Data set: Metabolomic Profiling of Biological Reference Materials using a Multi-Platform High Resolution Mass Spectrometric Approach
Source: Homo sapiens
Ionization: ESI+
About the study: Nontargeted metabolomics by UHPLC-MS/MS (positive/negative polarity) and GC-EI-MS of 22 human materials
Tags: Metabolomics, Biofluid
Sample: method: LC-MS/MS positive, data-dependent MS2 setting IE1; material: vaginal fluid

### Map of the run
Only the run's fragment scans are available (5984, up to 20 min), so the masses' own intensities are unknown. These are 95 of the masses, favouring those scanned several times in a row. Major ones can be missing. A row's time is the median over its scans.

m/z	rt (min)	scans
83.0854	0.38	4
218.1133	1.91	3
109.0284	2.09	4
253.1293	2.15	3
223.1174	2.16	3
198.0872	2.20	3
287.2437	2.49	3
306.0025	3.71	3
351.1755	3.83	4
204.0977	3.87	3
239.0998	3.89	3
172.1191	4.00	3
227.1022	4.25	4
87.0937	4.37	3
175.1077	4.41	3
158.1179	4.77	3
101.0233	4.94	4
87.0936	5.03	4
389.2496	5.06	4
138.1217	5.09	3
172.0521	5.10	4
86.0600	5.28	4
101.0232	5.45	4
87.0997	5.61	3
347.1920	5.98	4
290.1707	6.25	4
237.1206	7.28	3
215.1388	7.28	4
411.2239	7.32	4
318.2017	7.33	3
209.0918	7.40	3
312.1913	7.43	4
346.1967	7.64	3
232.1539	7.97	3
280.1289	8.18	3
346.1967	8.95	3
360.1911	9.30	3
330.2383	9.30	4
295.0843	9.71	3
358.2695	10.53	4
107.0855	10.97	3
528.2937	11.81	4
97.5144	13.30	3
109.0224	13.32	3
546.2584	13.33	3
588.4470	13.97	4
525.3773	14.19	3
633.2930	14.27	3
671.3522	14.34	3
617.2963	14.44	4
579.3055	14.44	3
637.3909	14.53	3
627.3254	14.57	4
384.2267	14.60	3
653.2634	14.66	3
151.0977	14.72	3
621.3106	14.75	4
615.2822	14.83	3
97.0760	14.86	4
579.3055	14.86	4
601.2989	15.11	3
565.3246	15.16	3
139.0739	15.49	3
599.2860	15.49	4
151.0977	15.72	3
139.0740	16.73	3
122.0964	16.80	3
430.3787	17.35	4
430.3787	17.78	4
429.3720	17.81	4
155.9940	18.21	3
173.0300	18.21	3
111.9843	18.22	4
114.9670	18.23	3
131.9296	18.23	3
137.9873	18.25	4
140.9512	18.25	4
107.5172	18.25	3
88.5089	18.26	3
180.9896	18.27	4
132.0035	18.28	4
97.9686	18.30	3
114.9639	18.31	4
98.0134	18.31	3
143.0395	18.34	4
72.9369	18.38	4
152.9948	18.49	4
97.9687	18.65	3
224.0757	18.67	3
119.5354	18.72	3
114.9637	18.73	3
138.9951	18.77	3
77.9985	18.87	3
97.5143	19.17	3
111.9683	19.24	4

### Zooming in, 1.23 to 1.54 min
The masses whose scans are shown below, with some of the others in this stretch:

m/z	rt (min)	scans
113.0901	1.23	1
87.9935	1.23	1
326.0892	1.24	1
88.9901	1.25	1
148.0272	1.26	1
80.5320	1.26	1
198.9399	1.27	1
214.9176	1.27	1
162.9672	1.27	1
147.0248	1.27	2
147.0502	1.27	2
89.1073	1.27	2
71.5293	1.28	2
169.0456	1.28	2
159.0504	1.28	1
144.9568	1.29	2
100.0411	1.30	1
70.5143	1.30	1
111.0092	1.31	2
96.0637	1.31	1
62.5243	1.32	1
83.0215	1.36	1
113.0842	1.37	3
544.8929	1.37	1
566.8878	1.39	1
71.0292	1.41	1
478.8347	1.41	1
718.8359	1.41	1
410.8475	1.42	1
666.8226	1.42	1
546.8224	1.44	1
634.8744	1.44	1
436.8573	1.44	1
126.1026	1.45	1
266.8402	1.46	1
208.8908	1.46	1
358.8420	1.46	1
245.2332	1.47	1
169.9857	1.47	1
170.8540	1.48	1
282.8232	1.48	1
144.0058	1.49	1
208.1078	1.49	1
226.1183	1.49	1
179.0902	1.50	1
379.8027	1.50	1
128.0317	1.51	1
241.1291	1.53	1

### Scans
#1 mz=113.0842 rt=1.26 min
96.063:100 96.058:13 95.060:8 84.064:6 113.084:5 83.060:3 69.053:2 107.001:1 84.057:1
Mass differences fit NH3 to 96.058.

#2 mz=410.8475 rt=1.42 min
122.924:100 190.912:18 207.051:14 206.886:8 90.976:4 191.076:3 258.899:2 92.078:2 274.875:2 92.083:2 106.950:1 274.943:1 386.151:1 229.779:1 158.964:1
Likely inorganic or metal-containing ion. (p = 0.80)

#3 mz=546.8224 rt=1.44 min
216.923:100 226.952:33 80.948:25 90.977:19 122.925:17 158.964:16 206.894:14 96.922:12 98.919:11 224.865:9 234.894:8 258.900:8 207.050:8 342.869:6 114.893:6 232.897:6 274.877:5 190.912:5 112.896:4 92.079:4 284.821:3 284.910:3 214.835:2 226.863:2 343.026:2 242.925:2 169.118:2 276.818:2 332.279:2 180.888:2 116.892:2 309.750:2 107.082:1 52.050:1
Likely inorganic or metal-containing ion. (p = 0.65)

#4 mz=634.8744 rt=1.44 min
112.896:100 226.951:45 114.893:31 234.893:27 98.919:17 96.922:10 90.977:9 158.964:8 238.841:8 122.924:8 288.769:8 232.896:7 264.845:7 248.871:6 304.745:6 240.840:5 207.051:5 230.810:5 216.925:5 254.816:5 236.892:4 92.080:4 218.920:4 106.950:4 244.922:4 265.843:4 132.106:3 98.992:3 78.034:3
Likely salt cluster ion. (p = 0.65)

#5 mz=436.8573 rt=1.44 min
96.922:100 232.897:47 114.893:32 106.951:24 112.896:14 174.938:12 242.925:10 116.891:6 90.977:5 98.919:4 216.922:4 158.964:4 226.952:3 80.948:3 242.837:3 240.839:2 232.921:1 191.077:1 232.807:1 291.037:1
Likely inorganic or metal-containing ion. (p = 0.80)

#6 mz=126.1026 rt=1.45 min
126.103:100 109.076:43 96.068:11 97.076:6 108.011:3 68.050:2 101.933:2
Ion formula C6H12N3+; adduct and structure open. (p = 1.00).
Annotated peaks: 97.076: C5H9N2+; 109.076: C6H9N2+; 126.103: C6H12N3+ (precursor)

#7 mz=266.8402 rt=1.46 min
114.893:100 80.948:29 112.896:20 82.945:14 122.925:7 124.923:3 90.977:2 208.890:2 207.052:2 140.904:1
Likely inorganic or metal-containing ion. (p = 0.65)

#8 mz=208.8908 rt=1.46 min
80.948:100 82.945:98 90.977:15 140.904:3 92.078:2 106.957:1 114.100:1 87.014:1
Likely inorganic or metal-containing ion. (p = 0.80)

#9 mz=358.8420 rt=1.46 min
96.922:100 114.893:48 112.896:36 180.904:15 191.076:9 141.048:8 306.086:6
Likely inorganic or metal-containing ion. (p = 0.65)

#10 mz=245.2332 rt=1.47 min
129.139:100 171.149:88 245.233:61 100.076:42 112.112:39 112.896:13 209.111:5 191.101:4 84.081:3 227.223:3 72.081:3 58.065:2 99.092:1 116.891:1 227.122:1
Neutral formula C12H28N4O ([M+H]+); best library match N1-acetylspermine, SMILES C(CCNCCCN)CNCCCN=C(C)O.
Annotated peaks: 58.065: C3H8N+; 72.081: C4H10N+; 84.081: C5H10N+; 99.092: C5H11N2+; 100.076: C5H10NO+ from *CCCN=C(C)O; 112.112: C7H14N+; 129.139: C7H17N2+ from *CCCCNCCCN; 171.149: C9H19N2O+ from *CCCCNCCCN=C(C)O; 227.223: C12H27N4+; 245.233: C12H29N4O+ (precursor)

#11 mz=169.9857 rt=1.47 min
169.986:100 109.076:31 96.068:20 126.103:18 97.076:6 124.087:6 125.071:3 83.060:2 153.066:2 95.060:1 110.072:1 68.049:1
No annotation.

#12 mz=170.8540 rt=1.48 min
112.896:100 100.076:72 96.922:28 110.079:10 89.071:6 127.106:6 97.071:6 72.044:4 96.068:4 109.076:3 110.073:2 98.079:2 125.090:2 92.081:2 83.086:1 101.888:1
No confident match or formula.

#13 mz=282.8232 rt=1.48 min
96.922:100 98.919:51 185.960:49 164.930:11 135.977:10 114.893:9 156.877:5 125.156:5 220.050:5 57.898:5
Likely inorganic or metal-containing ion. (p = 0.80)

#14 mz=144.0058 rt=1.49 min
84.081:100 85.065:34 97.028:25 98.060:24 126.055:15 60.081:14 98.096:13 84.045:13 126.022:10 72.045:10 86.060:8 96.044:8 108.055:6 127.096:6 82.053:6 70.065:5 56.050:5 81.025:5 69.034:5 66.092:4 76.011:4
No confident match or formula.

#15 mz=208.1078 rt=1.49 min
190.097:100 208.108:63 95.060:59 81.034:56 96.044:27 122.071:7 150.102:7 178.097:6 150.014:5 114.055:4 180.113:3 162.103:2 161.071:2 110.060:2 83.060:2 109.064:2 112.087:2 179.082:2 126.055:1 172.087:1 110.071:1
Ion formula C10H14N3O2+; adduct and structure open. (p = 0.99).
Annotated peaks: 81.034: C5H5O+; 95.060: C5H7N2+; 96.044: C5H6NO+; 114.055: C5H8NO2+; 122.071: C6H8N3+; 150.102: C8H12N3+; 178.097: C9H12N3O+; 190.097: C10H12N3O+; 208.108: C10H14N3O2+ (precursor)

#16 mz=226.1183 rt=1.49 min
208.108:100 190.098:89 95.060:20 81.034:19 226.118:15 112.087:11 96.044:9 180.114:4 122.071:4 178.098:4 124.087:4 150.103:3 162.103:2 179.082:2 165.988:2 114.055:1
Ion C10H16N3O3+, likely [M+H]+ of C10H15N3O3; structure open. (p = 0.98).
Annotated peaks: 81.034: C5H5O+; 95.060: C5H7N2+; 96.044: C5H6NO+; 112.087: C5H10N3+; 180.114: C9H14N3O+; 190.098: C10H12N3O+; 208.108: C10H14N3O2+; 226.118: C10H16N3O3+ (precursor)

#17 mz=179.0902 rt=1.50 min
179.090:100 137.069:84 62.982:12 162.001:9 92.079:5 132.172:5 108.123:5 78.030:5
Ion formula C6H12N4NaO+; adduct and structure open. This ion alone may not settle the call. (p = 0.98).
Annotated peaks: 137.069: C5H10N2NaO+; 179.090: C6H12N4NaO+ (precursor)

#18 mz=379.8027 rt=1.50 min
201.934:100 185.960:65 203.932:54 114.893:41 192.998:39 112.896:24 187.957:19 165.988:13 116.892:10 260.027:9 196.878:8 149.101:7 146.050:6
Likely inorganic or metal-containing ion. (p = 0.65)

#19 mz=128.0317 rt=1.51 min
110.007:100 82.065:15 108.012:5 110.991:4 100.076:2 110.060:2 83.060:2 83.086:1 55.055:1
Ion formula C3H7NNaO3+; adduct and structure open. This ion alone may not settle the call.

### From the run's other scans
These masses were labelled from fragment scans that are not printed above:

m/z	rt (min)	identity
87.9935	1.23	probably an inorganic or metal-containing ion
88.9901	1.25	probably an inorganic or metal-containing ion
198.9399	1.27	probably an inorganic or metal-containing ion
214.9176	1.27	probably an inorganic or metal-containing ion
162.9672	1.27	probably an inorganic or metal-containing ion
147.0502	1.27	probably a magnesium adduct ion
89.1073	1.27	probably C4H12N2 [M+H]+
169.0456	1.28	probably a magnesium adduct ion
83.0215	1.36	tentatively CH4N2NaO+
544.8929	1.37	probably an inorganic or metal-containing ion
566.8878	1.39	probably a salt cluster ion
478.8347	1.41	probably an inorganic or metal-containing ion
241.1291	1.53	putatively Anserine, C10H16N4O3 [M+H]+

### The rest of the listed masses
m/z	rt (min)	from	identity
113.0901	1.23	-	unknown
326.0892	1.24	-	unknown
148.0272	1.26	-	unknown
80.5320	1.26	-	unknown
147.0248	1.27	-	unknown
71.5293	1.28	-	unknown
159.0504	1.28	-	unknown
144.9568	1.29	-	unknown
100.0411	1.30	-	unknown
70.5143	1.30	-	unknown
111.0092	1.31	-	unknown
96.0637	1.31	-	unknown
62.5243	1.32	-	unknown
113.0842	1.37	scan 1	unknown
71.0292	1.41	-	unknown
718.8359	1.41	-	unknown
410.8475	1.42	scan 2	probably an inorganic or metal-containing ion
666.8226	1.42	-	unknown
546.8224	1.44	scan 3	probably an inorganic or metal-containing ion
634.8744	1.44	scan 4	probably a salt cluster ion
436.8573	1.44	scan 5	probably an inorganic or metal-containing ion
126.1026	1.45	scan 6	C6H12N3+
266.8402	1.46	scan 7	probably an inorganic or metal-containing ion
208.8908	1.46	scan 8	probably an inorganic or metal-containing ion
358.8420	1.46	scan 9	probably an inorganic or metal-containing ion
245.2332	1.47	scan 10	putatively N1-acetylspermine, C12H28N4O [M+H]+
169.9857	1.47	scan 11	unknown
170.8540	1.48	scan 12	unknown
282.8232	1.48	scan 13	probably an inorganic or metal-containing ion
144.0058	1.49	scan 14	unknown
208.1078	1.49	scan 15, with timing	probably [M+H-H2O]+ of the molecule that gives 226.1183 (C10H15N3O3)
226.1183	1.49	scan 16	probably C10H15N3O3 [M+H]+
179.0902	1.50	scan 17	probably C6H12N4NaO+
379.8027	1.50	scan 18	probably an inorganic or metal-containing ion
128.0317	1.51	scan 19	probably C3H7NNaO3+

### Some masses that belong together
- At 1.49 min, 2 masses probably come from one molecule, C10H15N3O3: 226.1183 [M+H]+ and 208.1078 [M+H-H2O]+.